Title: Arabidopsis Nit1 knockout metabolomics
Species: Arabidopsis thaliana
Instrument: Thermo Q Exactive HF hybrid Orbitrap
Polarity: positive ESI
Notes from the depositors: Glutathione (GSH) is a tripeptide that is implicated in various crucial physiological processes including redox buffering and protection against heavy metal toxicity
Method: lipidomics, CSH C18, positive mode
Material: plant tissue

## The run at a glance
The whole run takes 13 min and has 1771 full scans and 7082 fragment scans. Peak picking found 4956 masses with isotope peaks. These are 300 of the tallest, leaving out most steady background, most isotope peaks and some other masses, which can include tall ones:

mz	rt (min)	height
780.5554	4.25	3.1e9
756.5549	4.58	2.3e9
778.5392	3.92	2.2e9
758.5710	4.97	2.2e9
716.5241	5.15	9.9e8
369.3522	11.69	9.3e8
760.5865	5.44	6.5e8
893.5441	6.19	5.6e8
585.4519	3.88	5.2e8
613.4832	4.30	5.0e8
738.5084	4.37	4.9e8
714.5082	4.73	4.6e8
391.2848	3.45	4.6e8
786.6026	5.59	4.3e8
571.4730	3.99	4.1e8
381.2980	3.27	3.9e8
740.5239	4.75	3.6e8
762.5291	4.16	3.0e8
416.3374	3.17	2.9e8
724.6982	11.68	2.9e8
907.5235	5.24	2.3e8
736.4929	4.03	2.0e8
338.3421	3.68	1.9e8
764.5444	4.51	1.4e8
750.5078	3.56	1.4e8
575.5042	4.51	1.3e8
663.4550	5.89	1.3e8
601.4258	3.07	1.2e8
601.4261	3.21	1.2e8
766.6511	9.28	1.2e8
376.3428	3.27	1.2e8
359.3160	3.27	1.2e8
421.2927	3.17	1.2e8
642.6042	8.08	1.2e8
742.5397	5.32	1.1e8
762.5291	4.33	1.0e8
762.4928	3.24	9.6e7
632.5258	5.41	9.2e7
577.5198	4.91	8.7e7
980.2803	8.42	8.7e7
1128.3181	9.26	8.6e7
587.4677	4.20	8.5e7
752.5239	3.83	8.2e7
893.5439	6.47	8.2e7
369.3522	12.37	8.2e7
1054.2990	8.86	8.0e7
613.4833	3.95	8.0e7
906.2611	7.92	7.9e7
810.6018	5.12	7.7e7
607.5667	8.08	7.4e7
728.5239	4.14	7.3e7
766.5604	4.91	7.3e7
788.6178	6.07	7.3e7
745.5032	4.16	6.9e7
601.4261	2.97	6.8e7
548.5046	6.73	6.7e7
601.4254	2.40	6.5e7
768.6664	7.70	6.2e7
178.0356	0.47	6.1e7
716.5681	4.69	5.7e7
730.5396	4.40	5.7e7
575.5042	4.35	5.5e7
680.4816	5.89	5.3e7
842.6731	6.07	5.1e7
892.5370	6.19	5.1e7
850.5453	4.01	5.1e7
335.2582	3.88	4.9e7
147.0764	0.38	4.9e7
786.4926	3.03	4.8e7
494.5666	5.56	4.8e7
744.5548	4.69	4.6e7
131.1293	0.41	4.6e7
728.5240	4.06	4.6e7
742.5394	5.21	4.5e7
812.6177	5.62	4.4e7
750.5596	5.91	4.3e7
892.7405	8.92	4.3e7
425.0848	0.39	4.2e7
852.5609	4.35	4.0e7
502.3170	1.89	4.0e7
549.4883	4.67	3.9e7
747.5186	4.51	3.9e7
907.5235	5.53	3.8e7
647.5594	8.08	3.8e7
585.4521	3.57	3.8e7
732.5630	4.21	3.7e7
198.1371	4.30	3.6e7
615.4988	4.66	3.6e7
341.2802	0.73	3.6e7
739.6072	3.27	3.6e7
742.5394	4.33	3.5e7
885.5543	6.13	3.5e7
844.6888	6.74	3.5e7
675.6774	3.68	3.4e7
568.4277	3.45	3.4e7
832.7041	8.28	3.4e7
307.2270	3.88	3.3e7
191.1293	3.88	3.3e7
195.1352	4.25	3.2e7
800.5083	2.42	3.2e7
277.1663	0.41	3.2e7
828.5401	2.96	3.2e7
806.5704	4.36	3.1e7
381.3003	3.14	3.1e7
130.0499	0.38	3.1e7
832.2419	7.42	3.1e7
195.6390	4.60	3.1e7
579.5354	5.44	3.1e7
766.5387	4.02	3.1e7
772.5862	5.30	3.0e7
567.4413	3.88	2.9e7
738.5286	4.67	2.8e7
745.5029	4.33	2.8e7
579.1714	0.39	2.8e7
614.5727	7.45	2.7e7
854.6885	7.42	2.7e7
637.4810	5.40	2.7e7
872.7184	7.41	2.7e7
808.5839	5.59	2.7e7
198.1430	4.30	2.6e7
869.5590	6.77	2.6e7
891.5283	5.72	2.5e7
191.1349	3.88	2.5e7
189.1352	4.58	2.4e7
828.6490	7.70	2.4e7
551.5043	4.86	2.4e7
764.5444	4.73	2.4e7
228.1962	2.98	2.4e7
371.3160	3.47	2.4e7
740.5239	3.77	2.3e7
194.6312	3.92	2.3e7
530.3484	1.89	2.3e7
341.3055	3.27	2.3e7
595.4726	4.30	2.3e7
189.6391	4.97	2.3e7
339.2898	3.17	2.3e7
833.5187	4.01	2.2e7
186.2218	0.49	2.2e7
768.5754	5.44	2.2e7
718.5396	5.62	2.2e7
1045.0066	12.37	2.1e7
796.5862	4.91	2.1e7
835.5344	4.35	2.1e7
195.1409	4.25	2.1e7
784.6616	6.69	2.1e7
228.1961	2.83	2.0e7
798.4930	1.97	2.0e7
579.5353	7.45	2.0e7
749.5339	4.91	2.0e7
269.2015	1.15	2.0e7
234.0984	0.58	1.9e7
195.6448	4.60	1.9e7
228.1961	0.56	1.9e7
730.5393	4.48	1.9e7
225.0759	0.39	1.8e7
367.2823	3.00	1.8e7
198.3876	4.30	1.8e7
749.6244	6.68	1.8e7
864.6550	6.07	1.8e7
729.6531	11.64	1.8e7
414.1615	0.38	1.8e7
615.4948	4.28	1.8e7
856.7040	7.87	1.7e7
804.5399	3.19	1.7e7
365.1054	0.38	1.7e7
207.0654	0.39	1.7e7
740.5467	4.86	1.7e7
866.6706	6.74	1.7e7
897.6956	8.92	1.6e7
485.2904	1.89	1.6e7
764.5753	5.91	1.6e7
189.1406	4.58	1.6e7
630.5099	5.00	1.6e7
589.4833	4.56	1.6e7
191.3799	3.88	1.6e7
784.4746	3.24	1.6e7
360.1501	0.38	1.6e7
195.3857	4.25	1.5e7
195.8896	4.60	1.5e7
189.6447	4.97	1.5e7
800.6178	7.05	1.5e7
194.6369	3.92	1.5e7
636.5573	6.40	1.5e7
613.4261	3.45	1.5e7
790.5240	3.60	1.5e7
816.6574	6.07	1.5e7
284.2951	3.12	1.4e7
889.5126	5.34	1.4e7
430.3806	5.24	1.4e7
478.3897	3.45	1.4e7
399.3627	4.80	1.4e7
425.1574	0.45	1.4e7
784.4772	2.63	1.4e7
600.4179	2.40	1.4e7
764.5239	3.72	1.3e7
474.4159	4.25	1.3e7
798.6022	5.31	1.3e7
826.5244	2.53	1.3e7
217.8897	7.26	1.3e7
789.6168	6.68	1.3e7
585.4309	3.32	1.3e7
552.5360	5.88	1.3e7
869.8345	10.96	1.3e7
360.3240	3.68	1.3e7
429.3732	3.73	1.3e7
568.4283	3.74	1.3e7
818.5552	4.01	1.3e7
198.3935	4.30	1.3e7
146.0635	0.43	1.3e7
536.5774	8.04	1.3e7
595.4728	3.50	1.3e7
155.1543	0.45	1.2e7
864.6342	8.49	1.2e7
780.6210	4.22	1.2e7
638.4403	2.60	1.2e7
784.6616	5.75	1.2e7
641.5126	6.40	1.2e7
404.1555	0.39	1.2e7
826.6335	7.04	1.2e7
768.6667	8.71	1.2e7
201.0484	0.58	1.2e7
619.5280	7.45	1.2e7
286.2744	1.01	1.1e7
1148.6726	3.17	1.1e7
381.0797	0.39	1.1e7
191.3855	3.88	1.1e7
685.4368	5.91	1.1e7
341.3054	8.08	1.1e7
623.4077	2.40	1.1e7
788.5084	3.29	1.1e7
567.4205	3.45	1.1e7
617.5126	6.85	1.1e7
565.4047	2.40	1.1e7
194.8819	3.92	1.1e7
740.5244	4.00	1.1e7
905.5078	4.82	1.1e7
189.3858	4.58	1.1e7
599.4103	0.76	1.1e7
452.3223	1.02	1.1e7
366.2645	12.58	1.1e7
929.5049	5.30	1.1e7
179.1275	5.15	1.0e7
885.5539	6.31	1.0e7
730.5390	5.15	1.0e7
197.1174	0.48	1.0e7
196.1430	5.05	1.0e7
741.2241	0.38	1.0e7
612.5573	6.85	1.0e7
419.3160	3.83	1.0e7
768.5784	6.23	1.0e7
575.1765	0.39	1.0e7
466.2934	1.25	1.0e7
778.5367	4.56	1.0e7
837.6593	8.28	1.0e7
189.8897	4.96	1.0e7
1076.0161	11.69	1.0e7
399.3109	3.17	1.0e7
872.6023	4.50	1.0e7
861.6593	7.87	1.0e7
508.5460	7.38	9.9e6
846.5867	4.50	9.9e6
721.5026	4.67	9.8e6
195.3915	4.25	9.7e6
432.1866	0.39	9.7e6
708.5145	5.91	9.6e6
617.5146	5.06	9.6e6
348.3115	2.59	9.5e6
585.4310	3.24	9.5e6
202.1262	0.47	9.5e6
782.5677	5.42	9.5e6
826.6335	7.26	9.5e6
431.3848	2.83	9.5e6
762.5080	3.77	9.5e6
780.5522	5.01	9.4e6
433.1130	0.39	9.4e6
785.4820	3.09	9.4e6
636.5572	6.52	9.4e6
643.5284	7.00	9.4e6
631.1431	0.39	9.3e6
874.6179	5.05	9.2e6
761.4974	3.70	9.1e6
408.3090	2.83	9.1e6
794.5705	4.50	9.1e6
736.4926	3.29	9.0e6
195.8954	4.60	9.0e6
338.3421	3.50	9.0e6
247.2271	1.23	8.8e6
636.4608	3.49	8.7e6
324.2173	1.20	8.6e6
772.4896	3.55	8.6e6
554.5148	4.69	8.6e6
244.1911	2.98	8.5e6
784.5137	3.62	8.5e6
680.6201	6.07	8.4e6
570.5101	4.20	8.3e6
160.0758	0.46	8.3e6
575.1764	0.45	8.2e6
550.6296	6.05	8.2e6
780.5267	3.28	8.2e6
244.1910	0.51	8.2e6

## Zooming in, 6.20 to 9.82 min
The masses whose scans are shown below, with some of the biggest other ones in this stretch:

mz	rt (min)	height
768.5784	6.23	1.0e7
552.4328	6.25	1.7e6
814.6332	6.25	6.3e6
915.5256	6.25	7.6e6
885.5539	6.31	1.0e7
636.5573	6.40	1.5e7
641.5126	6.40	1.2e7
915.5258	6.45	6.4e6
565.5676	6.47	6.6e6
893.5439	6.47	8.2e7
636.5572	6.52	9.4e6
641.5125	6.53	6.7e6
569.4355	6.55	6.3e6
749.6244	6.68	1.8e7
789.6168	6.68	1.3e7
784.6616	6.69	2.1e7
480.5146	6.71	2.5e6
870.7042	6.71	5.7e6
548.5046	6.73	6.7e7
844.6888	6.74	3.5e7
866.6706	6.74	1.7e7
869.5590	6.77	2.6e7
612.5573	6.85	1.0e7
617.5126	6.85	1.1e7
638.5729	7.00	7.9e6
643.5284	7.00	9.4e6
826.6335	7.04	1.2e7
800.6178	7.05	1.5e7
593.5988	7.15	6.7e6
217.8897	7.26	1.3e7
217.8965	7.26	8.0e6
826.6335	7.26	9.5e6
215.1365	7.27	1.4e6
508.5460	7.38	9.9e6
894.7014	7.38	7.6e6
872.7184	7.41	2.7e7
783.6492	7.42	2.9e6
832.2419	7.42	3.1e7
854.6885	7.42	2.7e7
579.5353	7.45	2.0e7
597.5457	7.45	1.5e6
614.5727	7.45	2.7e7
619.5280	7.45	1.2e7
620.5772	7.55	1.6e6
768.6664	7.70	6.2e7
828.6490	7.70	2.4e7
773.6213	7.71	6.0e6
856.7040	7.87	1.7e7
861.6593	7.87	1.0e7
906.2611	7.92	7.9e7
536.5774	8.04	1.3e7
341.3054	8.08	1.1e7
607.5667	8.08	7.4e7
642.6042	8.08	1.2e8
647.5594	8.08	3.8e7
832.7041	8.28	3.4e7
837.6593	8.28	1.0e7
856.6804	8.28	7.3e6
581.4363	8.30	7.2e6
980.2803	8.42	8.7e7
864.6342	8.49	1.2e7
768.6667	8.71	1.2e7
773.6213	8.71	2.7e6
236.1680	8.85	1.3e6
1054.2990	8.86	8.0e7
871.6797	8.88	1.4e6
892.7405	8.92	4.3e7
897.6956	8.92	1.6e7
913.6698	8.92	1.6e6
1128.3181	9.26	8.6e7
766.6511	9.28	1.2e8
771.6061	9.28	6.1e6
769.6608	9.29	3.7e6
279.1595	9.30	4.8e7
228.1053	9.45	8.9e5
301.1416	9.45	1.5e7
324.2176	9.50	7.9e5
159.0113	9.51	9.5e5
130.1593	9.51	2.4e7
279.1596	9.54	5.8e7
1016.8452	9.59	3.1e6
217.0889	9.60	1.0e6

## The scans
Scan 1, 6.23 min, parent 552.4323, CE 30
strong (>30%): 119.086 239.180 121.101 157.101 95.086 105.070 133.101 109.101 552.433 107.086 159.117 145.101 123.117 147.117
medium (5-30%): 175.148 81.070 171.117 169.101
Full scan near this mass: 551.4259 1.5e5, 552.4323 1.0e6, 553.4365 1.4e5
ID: Low-mass fragments fit 171.117 C13H15+, 169.101 C13H13+, 159.117 C12H15+, 157.101 C12H13+, 147.117 C11H15+, 145.101 C11H13+, 133.101 C10H13+, 123.117 C9H15+, 121.101 C9H13+, 119.086 C9H11+, 109.101 C8H13+, 107.086 C8H11+, 105.070 C8H9+, 95.086 C7H11+, 81.070 C6H9+. Tentative formulas, best first: C38H54N3+ 0.12. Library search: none.

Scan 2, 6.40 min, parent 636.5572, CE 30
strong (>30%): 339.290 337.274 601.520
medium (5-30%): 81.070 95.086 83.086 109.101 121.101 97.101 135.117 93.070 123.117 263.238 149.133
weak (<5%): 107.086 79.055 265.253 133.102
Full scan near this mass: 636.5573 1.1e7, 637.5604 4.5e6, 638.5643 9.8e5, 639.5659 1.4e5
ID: DG 18:1_18:2, C39H70O5, [M+NH4]+; diacylglycerol by its class-specific fragments.
Fragment ions:
79.055 = C6H7+
81.070 = C6H9+
83.086 = C6H11+
93.070 = C7H9+
95.086 = C7H11+
97.101 = C7H13+
107.086 = C8H11+
109.101 = C8H13+
121.101 = C9H13+
123.117 = C9H15+
133.102 = C10H13+
135.117 = C10H15+
149.133 = C11H17+
263.238 = C18H31O+
265.253 = C18H33O+
337.274 = C21H37O3+
339.290 = C21H39O3+
601.520 = C39H69O4+ loss of H2O + NH3

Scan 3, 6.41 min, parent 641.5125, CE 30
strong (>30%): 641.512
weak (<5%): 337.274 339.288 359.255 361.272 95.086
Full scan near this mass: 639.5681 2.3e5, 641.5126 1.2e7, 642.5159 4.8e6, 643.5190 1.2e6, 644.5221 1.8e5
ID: Appears at about the same time as scan 2, and the two masses fit one molecule, C39H70O5, as [M+NH4]+ there and [M+Na]+ here. So this ion is probably C39H70NaO5+.
Fragment ions:
95.086 = C7H11+
337.274 = C21H37O3+
339.288 = C19H40NaO3+
359.255 = C21H36NaO3+
361.272 = C21H38NaO3+
641.512 = C39H70NaO5+ (precursor)

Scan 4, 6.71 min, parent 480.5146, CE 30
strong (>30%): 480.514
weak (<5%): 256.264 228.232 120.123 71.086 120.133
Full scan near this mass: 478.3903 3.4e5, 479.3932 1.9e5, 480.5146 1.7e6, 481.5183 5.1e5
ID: Ion formula C32H66NO+; adduct and structure open. (p = 0.98). Likely class: Fatty Acyls.
Fragment ions:
71.086 = C5H11+
228.232 = C14H30NO+
256.264 = C16H34NO+
480.514 = C32H66NO+ (precursor)

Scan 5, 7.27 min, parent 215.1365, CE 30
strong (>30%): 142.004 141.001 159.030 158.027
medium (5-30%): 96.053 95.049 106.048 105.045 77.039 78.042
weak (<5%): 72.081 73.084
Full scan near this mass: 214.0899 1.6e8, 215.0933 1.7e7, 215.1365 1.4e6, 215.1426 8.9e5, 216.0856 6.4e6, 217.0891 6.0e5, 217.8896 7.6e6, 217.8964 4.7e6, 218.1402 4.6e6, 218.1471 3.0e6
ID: No confident formula. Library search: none. The spectrum may be mixed.

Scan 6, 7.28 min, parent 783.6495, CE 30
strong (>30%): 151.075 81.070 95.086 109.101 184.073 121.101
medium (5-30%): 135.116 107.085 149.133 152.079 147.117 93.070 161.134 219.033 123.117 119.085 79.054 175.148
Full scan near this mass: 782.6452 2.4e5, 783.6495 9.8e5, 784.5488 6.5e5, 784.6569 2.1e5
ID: Low-mass fragments fit 151.075 C9H11O2+, 149.133 C11H17+, 147.117 C11H15+, 123.117 C9H15+, 121.101 C9H13+, 119.085 C9H11+, 109.101 C8H13+, 107.085 C8H11+, 95.086 C7H11+, 93.070 C7H9+, 81.070 C6H9+. No confident formula. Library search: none.

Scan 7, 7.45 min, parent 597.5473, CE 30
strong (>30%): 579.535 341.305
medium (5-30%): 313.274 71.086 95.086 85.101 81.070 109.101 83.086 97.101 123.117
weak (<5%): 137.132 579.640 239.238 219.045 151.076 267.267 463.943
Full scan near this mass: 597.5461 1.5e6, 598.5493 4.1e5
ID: Best ion formula, uncertain: C37H73O5+.
Fragment ions:
71.086 = C5H11+
81.070 = C6H9+
83.086 = C6H11+
85.101 = C6H13+
95.086 = C7H11+
97.101 = C7H13+
109.101 = C8H13+
123.117 = C9H15+
313.274 = C19H37O3+
341.305 = C21H41O3+
579.535 = C37H71O4+ loss of H2O

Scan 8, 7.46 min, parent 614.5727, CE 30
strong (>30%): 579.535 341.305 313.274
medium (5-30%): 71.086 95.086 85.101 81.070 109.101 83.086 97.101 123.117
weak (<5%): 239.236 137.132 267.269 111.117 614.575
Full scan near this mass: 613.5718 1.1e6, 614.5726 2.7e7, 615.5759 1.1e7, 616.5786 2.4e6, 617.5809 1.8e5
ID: Elutes with scan 7, and together they fit one molecule, C37H72O5, as [M+H]+ there and [M+NH4]+ here. DG 16:0_18:0, C37H72O5, [M+NH4]+; diacylglycerol by its class-specific fragments.
Fragment ions:
71.086 = C5H11+
81.070 = C6H9+
83.086 = C6H11+
85.101 = C6H13+
95.086 = C7H11+
97.101 = C7H13+
109.101 = C8H13+
123.117 = C9H15+
313.274 = C19H37O3+
341.305 = C21H41O3+
579.535 = C37H71O4+ loss of H2O + NH3
614.575 = C37H76NO5+ (precursor)

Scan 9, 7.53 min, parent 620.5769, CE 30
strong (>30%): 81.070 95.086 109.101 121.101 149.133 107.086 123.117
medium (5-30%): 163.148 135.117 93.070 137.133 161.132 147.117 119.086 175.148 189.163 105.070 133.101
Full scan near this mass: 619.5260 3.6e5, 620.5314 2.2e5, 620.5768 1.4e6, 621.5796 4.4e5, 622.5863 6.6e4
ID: Best ion formula, uncertain: C43H74NO+. (p = 0.76). Likely class: Prenol lipids.
Fragment ions:
81.070 = C6H9+
93.070 = C7H9+
95.086 = C7H11+
105.070 = C8H9+
107.086 = C8H11+
109.101 = C8H13+
119.086 = C9H11+
121.101 = C9H13+
123.117 = C9H15+
133.101 = C10H13+
135.117 = C10H15+
137.133 = C10H17+
147.117 = C11H15+
149.133 = C11H17+
161.132 = C12H17+
163.148 = C12H19+
175.148 = C13H19+
189.163 = C14H21+

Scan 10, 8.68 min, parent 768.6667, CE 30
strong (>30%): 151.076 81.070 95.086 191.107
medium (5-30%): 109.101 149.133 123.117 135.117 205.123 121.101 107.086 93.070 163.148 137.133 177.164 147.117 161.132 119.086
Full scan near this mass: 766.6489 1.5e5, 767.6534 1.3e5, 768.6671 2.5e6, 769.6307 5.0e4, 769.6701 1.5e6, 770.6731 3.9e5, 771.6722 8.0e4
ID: Likely formula C53H82O2 ([M+NH4]+, ion C53H86NO2+). (p = 0.75). Likely class: Prenol lipids.
Fragment ions:
81.070 = C6H9+
93.070 = C7H9+
95.086 = C7H11+
107.086 = C8H11+
109.101 = C8H13+
119.086 = C9H11+
121.101 = C9H13+
123.117 = C9H15+
135.117 = C10H15+
137.133 = C10H17+
147.117 = C11H15+
149.133 = C11H17+
151.076 = C9H11O2+
161.132 = C12H17+
163.148 = C12H19+
177.164 = C13H21+
191.107 = C12H15O2+
205.123 = C13H17O2+
Structure candidates for C53H82O2 [M+NH4]+, most likely first:
0.25 plastochromanol 8, CC(C)=CCCC(C)=CCCC(C)=CCCC(C)=CCCC(C)=CCCC(C)=CCCC(C)=CCCC(C)=CCCC1(C)CCc2cc(O)c(C)c(C)c2O1
0.22 plastoquinol-9, CC(C)=CCCC(C)=CCCC(C)=CCCC(C)=CCCC(C)=CCCC(C)=CCCC(C)=CCCC(C)=CCCC(C)=CCc1cc(O)c(C)c(C)c1O
0.53 none of these

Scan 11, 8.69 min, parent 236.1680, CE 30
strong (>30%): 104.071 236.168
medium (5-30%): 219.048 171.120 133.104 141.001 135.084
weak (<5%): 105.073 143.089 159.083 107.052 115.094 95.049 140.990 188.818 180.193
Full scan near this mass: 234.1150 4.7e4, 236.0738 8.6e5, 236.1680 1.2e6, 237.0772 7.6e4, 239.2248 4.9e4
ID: Tentative formulas, best first: C11H26NO2S+ 0.59. Top candidate: [M+H]+ of C11H25NO2S. Assuming C11H26NO2S+: assigned ions: 171.120 C10H19S+, 143.089 C8H15S+, 135.084 C6H15OS+, 133.104 C7H17S+, 104.071 C4H10NO2+. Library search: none.

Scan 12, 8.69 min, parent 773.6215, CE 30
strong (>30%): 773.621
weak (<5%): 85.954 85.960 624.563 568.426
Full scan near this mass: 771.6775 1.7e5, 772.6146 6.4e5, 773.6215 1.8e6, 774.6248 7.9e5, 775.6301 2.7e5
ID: Comes out with scan 10, and the two masses fit one molecule, C53H82O2, as [M+NH4]+ there and [M+Na]+ here. So this ion is probably C53H82NaO2+.

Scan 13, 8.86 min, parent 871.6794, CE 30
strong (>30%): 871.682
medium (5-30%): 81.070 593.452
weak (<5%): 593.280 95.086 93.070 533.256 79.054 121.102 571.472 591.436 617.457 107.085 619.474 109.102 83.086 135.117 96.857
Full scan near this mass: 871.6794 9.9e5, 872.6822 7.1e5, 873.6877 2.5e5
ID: Best ion formula, uncertain: C55H92NaO6+.
Fragment ions:
79.054 = C6H7+
81.070 = C6H9+
83.086 = C6H11+
93.070 = C7H9+
95.086 = C7H11+
107.085 = C8H11+
109.102 = C8H13+
121.102 = C9H13+
135.117 = C10H15+
571.472 = C37H63O4+
617.457 = C41H61O4+
619.474 = C41H63O4+
871.682 = C55H92NaO6+ (precursor)

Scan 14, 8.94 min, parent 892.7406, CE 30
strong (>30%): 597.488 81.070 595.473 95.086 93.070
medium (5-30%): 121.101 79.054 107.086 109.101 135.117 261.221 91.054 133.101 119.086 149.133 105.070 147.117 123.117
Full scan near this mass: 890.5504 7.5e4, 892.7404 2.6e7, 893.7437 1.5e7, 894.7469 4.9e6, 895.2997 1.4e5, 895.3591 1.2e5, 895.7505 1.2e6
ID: Level 3: TG 54:8 | C57H94O6 | [M+NH4]+.
Fragment ions:
79.054 = C6H7+
81.070 = C6H9+
91.054 = C7H7+
93.070 = C7H9+
95.086 = C7H11+
105.070 = C8H9+
107.086 = C8H11+
109.101 = C8H13+
119.086 = C9H11+
121.101 = C9H13+
123.117 = C9H15+
133.101 = C10H13+
135.117 = C10H15+
147.117 = C11H15+
149.133 = C11H17+
261.221 = C18H29O+
595.473 = C39H63O4+
597.488 = C39H65O4+

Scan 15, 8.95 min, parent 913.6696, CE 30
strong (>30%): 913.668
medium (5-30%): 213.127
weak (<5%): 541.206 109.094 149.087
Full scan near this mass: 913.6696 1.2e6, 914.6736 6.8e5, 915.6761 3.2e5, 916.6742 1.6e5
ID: Appears at about the same time as scan 14, and the two masses fit one molecule, C57H94O6, as [M+NH4]+ there and [M+K]+ here. The ion is then C57H94KO6+.
Fragment ions:
213.127 = C15H17O+
913.668 = C57H94KO6+ (precursor)

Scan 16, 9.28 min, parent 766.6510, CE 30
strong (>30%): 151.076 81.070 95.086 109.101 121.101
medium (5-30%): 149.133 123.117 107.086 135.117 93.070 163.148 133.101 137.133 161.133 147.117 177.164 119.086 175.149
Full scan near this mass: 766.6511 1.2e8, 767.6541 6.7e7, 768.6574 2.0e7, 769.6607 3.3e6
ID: Tentatively Plastoquinone, CC(C)=CCCC(C)=CCCC(C)=CCCC(C)=CCCC(C)=CCCC(C)=CCCC(C)=CCCC(C)=CCCC(C)=CCC1=CC(=O)C(C)=C(C)C1=O (C53H80O2, [M+NH4]+). (p = 0.67). Likely class: Prenol lipids.
Fragment ions:
81.070 = C6H9+
93.070 = C7H9+
95.086 = C7H11+
107.086 = C8H11+
109.101 = C8H13+
119.086 = C9H11+
121.101 = C9H13+
123.117 = C9H15+
133.101 = C10H13+
135.117 = C10H15+
137.133 = C10H17+
147.117 = C11H15+
149.133 = C11H17+
151.076 = C9H11O2+
161.133 = C12H17+
163.148 = C12H19+
175.149 = C13H19+
177.164 = C13H21+
Structure candidates for C53H80O2 [M+NH4]+, most likely first:
0.67 Plastoquinone, CC(C)=CCCC(C)=CCCC(C)=CCCC(C)=CCCC(C)=CCCC(C)=CCCC(C)=CCCC(C)=CCCC(C)=CCC1=CC(=O)C(C)=C(C)C1=O
0.33 none of these

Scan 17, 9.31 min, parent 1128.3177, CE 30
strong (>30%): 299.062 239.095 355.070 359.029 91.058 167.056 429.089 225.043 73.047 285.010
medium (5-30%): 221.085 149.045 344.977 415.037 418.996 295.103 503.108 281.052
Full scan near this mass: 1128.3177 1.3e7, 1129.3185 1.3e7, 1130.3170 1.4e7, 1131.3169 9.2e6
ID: Likely siloxane background ion. (p = 0.95)

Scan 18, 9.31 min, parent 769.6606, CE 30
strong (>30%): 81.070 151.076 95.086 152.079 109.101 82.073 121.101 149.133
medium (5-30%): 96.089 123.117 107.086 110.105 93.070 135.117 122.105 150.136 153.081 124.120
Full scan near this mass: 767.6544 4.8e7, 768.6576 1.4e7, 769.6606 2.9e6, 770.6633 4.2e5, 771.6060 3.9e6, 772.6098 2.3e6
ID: Low-mass fragments fit 151.076 C9H11O2+, 149.133 C11H17+, 135.117 C10H15+, 123.117 C9H15+, 121.101 C9H13+, 109.101 C8H13+, 107.086 C8H11+, 95.086 C7H11+, 93.070 C7H9+, 81.070 C6H9+. No confident formula. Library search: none.

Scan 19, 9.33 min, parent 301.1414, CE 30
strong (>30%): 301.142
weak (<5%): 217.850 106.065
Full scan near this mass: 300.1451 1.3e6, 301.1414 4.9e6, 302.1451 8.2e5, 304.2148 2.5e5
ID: Ion formula C16H22NaO4+; adduct and structure open. This ion alone may not settle the call.

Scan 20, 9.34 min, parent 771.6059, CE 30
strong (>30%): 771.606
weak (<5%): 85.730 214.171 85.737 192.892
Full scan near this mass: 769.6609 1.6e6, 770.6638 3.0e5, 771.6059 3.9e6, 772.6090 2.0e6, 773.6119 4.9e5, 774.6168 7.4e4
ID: Comes out with scan 16, and together they fit one molecule, C53H80O2, as [M+NH4]+ there and [M+Na]+ here. So this ion is probably C53H80NaO2+.

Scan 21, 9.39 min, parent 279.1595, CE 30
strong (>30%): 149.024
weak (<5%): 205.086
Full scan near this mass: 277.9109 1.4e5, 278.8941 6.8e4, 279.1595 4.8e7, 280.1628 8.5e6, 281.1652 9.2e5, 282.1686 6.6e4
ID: [M+H]+ of C16H22O4; a weak lead is Dibutyl phthalate, CCCCOC(=O)c1ccccc1C(=O)OCCCC or something close to it. (p = 0.61).
Fragment ions:
149.024 = C8H5O3+
Structure candidates for C16H22O4 [M+H]+, most likely first:
0.48 Dibutyl phthalate, CCCCOC(=O)c1ccccc1C(=O)OCCCC
0.07 Diisobutyl phthalate, CC(C)COC(=O)c1ccccc1C(=O)OCC(C)C
0.05 Octyl hydrogen phthalate, CCCCCCCCOC(=O)c1ccccc1C(=O)O
0.40 none of these

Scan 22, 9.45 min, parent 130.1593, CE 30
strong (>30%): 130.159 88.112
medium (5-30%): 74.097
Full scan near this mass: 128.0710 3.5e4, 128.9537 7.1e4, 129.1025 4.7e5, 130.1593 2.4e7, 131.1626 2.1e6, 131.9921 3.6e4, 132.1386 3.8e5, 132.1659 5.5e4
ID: Ion formula C8H20N+; adduct and structure open. (p = 1.00). Likely class: Organonitrogen compounds.
Fragment ions:
74.097 = C4H12N+ loss of C4H8
88.112 = C5H14N+ loss of C3H6
130.159 = C8H20N+ (precursor)

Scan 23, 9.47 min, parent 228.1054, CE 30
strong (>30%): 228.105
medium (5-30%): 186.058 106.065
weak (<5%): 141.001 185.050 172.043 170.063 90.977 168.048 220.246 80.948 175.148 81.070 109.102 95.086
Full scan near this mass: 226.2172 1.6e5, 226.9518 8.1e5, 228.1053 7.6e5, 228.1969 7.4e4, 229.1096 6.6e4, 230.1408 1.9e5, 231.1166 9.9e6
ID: Mass differences fit C3H6 to 186.058. Tentative formulas, best first: C11H18NO2S+ 0.83. Top candidate: [M+H]+ of C11H17NO2S. Assuming C11H18NO2S+: fragments: 186.058 C8H12NO2S+, 172.043 C7H10NO2S+, 170.063 C8H12NOS+, 168.048 C8H10NOS+, 141.001 C6H5O2S+, 106.065 C7H8N+. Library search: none.

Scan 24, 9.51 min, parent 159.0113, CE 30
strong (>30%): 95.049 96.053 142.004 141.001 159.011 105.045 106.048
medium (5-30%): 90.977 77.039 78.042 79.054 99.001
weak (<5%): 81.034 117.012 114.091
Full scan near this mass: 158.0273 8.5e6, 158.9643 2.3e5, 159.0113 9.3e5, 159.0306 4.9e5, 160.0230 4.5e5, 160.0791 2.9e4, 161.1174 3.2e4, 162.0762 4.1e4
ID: C6H6O3S, seen as [M+H]+; assigned to Benzenesulfonic acid, O=S(=O)(O)c1ccccc1. Much of the strong signal is not assigned to this ion.

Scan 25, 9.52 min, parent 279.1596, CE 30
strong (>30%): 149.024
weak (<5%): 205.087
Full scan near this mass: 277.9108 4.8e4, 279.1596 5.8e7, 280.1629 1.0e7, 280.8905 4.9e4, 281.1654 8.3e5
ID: [M+H]+ of C16H22O4; a weak lead is Dibutyl phthalate, CCCCOC(=O)c1ccccc1C(=O)OCCCC or something close to it. (p = 0.64). Likely class: Benzene and substituted derivatives.
Fragment ions:
149.024 = C8H5O3+
Structure candidates for C16H22O4 [M+H]+, most likely first:
0.48 Dibutyl phthalate, CCCCOC(=O)c1ccccc1C(=O)OCCCC
0.08 Diisobutyl phthalate, CC(C)COC(=O)c1ccccc1C(=O)OCC(C)C
0.05 Octyl hydrogen phthalate, CCCCCCCCOC(=O)c1ccccc1C(=O)O
0.04 MEHP, CCCCC(CC)COC(=O)c1ccccc1C(=O)O
0.35 none of these

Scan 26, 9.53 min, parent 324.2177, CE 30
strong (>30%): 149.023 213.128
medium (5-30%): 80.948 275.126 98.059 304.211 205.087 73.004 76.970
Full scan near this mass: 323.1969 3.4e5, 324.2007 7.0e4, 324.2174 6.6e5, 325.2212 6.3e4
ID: Ion formula C18H30NO4+; adduct and structure open. (p = 0.97). Likely class: Benzene and substituted derivatives. A better scan would help confirm this.
Fragment ions:
149.023 = C8H5O3+
213.128 = C15H17O+

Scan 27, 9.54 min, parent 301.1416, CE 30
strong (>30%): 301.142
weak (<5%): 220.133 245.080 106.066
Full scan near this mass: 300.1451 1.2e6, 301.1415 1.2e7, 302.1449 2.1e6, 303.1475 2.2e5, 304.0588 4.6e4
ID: Ion formula C16H22NaO4+; adduct and structure open. A better scan would help confirm this.

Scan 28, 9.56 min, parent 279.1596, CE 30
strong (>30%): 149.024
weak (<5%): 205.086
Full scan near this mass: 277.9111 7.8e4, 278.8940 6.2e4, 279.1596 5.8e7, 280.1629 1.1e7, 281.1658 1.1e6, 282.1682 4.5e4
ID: [M+H]+ of C16H22O4; a weak lead is Dibutyl phthalate, CCCCOC(=O)c1ccccc1C(=O)OCCCC or something close to it. (p = 0.64). Likely class: Benzene and substituted derivatives.
Fragment ions:
149.024 = C8H5O3+
Structure candidates for C16H22O4 [M+H]+, most likely first:
0.48 Dibutyl phthalate, CCCCOC(=O)c1ccccc1C(=O)OCCCC
0.08 Diisobutyl phthalate, CC(C)COC(=O)c1ccccc1C(=O)OCC(C)C
0.05 Octyl hydrogen phthalate, CCCCCCCCOC(=O)c1ccccc1C(=O)O
0.04 MEHP, CCCCC(CC)COC(=O)c1ccccc1C(=O)O
0.35 none of these

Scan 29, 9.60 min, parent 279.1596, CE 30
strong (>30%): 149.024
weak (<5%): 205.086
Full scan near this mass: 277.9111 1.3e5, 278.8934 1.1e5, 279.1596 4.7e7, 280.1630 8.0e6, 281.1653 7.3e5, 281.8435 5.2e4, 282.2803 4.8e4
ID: [M+H]+ of C16H22O4; a weak lead is Dibutyl phthalate, CCCCOC(=O)c1ccccc1C(=O)OCCCC or something close to it. (p = 0.64). Likely class: Benzene and substituted derivatives.
Fragment ions:
149.024 = C8H5O3+
Structure candidates for C16H22O4 [M+H]+, most likely first:
0.48 Dibutyl phthalate, CCCCOC(=O)c1ccccc1C(=O)OCCCC
0.07 Diisobutyl phthalate, CC(C)COC(=O)c1ccccc1C(=O)OCC(C)C
0.05 Octyl hydrogen phthalate, CCCCCCCCOC(=O)c1ccccc1C(=O)O
0.04 MEHP, CCCCC(CC)COC(=O)c1ccccc1C(=O)O
0.36 none of these

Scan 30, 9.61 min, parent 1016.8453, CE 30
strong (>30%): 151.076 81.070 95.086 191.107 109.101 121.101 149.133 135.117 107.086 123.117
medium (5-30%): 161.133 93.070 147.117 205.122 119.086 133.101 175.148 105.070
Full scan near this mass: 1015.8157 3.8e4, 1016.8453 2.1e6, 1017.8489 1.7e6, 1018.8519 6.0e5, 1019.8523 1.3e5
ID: Low-mass fragments fit 161.133 C12H17+, 151.076 C9H11O2+, 149.133 C11H17+, 147.117 C11H15+, 135.117 C10H15+, 133.101 C10H13+, 123.117 C9H15+, 121.101 C9H13+, 119.086 C9H11+, 109.101 C8H13+, 107.086 C8H11+, 105.070 C8H9+, 95.086 C7H11+, 93.070 C7H9+, 81.070 C6H9+. No confident formula. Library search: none.

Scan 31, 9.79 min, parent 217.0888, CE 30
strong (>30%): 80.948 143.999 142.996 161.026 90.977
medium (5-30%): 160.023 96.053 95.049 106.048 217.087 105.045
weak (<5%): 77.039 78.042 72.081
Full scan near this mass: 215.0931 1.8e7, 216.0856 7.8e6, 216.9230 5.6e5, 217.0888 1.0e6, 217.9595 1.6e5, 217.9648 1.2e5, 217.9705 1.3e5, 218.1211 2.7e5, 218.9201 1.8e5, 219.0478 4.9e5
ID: Mass differences fit C4H8 to 161.026. Low-mass fragments fit 95.049 C6H7O+. No confident formula. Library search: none.

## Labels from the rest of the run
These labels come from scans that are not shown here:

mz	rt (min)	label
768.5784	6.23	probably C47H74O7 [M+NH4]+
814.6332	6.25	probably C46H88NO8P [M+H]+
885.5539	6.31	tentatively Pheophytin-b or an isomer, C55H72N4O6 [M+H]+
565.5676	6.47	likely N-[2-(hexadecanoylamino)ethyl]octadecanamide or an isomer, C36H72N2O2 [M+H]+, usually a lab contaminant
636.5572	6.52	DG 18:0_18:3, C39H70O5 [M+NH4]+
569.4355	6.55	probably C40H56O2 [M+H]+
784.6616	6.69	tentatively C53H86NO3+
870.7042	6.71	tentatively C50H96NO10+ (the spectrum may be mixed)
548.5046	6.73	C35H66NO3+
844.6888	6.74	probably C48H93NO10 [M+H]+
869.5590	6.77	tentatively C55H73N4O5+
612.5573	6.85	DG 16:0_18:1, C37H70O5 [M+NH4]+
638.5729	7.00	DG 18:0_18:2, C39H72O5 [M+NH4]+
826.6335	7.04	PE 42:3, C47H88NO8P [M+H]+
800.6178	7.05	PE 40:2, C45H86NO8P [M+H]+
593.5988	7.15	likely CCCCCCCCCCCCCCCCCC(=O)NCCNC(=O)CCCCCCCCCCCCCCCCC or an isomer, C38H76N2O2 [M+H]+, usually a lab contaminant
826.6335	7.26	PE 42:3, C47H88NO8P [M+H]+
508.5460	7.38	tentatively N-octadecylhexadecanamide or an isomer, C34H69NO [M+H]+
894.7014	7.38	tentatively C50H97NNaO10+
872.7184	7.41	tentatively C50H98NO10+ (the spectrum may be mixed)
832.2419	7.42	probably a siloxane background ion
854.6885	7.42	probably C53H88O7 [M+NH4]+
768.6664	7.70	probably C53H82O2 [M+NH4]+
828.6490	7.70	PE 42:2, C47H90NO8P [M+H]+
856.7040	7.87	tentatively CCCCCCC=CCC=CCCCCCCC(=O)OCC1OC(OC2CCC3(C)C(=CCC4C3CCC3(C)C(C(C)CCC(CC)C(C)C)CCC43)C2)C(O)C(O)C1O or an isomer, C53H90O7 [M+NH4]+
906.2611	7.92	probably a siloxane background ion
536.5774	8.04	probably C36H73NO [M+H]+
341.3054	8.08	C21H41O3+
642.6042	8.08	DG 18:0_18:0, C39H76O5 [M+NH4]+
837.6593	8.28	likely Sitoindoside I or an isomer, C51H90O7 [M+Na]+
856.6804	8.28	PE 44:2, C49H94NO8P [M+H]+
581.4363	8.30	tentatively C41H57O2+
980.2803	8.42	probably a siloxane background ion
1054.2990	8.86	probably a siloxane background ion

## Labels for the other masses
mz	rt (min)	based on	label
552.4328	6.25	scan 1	unassigned
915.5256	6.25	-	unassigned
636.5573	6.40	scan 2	DG 18:1_18:2, C39H70O5 [M+NH4]+
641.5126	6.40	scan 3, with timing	probably [M+Na]+ of the molecule that gives 636.5573 (DG 18:1_18:2)
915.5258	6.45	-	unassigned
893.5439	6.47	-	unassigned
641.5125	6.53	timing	probably [M+Na]+ of the molecule that gives 636.5572 (DG 18:0_18:3)
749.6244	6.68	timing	probably [M+H-H2O]+ of the molecule that gives 784.6616 (tentatively C53H82O3)
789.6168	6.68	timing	probably [M+Na]+ of the molecule that gives 784.6616 (tentatively C53H82O3)
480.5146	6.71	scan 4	C32H66NO+
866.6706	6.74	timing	probably [M+Na]+ of the molecule that gives 844.6888 (C48H93NO10)
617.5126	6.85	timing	probably [M+Na]+ of the molecule that gives 612.5573 (DG 16:0_18:1)
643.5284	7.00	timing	probably [M+Na]+ of the molecule that gives 638.5729 (DG 18:0_18:2)
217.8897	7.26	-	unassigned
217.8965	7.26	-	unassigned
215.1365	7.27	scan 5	unassigned
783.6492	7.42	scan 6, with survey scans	probably an isotope peak of 782.6457
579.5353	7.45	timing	probably [M+H-H2O]+ of the molecule that gives 614.5727 (DG 16:0_18:0)
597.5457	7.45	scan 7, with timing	probably [M+H]+ of the molecule that gives 614.5727 (DG 16:0_18:0)
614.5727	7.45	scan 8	DG 16:0_18:0, C37H72O5 [M+NH4]+
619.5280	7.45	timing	probably [M+Na]+ of the molecule that gives 614.5727 (DG 16:0_18:0)
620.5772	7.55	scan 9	tentatively C43H74NO+
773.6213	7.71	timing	probably [M+Na]+ of the molecule that gives 768.6664 (C53H82O2)
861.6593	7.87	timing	probably [M+Na]+ of the molecule that gives 856.7040 (C53H90O7)
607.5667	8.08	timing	probably [M+H-H2O]+ of the molecule that gives 642.6042 (DG 18:0_18:0)
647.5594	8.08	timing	probably [M+Na]+ of the molecule that gives 642.6042 (DG 18:0_18:0)
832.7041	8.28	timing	probably [M+NH4]+ of the molecule that gives 837.6593 (likely Sitoindoside I or an isomer)
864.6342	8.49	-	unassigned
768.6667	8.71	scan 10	probably C53H82O2 [M+NH4]+
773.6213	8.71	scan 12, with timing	probably [M+Na]+ of the molecule that gives 768.6667 (C53H82O2)
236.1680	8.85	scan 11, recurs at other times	unassigned (perhaps background, or a peak's tail)
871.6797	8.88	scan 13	tentatively C55H92NaO6+
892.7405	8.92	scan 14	TG 54:8, C57H94O6 [M+NH4]+
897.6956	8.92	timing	probably [M+Na]+ of the molecule that gives 892.7405 (TG 54:8)
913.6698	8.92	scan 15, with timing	probably [M+K]+ of the molecule that gives 892.7405 (TG 54:8)
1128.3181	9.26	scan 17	probably a siloxane background ion
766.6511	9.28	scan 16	tentatively Plastoquinone, C53H80O2 [M+NH4]+
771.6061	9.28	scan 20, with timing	probably [M+Na]+ of the molecule that gives 766.6511 (tentatively Plastoquinone)
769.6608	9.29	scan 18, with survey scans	probably an isotope peak of 766.6511
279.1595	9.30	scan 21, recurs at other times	tentatively Dibutyl phthalate or an isomer, C16H22O4 [M+H]+, usually a lab contaminant (perhaps background, or a peak's tail)
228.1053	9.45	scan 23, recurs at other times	unassigned (perhaps background, or a peak's tail)
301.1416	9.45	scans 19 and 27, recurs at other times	probably C16H22NaO4+ (perhaps background, or a peak's tail)
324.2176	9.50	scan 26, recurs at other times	probably C18H30NO4+ (perhaps background, or a peak's tail)
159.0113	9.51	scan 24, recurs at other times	likely Benzenesulfonic acid, C6H6O3S [M+H]+ (the spectrum may be mixed), usually a lab contaminant (perhaps background, or a peak's tail)
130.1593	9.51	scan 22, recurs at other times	C8H20N+ (perhaps background, or a peak's tail)
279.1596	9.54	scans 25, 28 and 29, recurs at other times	tentatively Dibutyl phthalate or an isomer, C16H22O4 [M+H]+, usually a lab contaminant (perhaps background, or a peak's tail)
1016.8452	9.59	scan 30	unassigned
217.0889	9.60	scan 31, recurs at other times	unassigned (perhaps background, or a peak's tail)

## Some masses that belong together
- At 6.40 min, 2 masses probably come from one molecule, DG 18:1_18:2 (C39H70O5): 636.5573 [M+NH4]+ and 641.5126 [M+Na]+.
- At 6.52 min, 2 masses probably come from one molecule, DG 18:0_18:3 (C39H70O5): 636.5572 [M+NH4]+ and 641.5125 [M+Na]+.
- At 6.69 min, 3 masses probably come from one molecule, C53H82O3: 784.6616 [M+NH4]+, 789.6168 [M+Na]+ and 749.6244 [M+H-H2O]+.
- At 6.74 min, 2 masses probably come from one molecule, C48H93NO10: 844.6888 [M+H]+ and 866.6706 [M+Na]+.
- At 6.85 min, 2 masses probably come from one molecule, DG 16:0_18:1 (C37H70O5): 612.5573 [M+NH4]+ and 617.5126 [M+Na]+.
- At 7.00 min, 2 masses probably come from one molecule, DG 18:0_18:2 (C39H72O5): 638.5729 [M+NH4]+ and 643.5284 [M+Na]+.
- At 7.45 min, 4 masses probably come from one molecule, DG 16:0_18:0 (C37H72O5): 614.5727 [M+NH4]+, 597.5457 [M+H]+, 619.5280 [M+Na]+ and 579.5353 [M+H-H2O]+.
- At 7.70 min, 2 masses probably come from one molecule, C53H82O2: 768.6664 [M+NH4]+ and 773.6213 [M+Na]+.
- At 7.87 min, 2 masses probably come from one molecule, tentatively CCCCCCC=CCC=CCCCCCCC(=O)OCC1OC(OC2CCC3(C)C(=CCC4C3CCC3(C)C(C(C)CCC(CC)C(C)C)CCC43)C2)C(O)C(O)C1O or an isomer (C53H90O7): 856.7040 [M+NH4]+ and 861.6593 [M+Na]+.
- At 8.08 min, 3 masses probably come from one molecule, DG 18:0_18:0 (C39H76O5): 642.6042 [M+NH4]+, 647.5594 [M+Na]+ and 607.5667 [M+H-H2O]+.
- At 8.28 min, 2 masses probably come from one molecule, likely Sitoindoside I or an isomer (C51H90O7): 837.6593 [M+Na]+ and 832.7041 [M+NH4]+.
- At 8.71 min, 2 masses probably come from one molecule, C53H82O2: 768.6667 [M+NH4]+ and 773.6213 [M+Na]+.
- At 8.92 min, 3 masses probably come from one molecule, TG 54:8 (C57H94O6): 892.7405 [M+NH4]+, 897.6956 [M+Na]+ and 913.6698 [M+K]+.
- At 9.28 min, 2 masses probably come from one molecule, tentatively Plastoquinone (C53H80O2): 766.6511 [M+NH4]+ and 771.6061 [M+Na]+.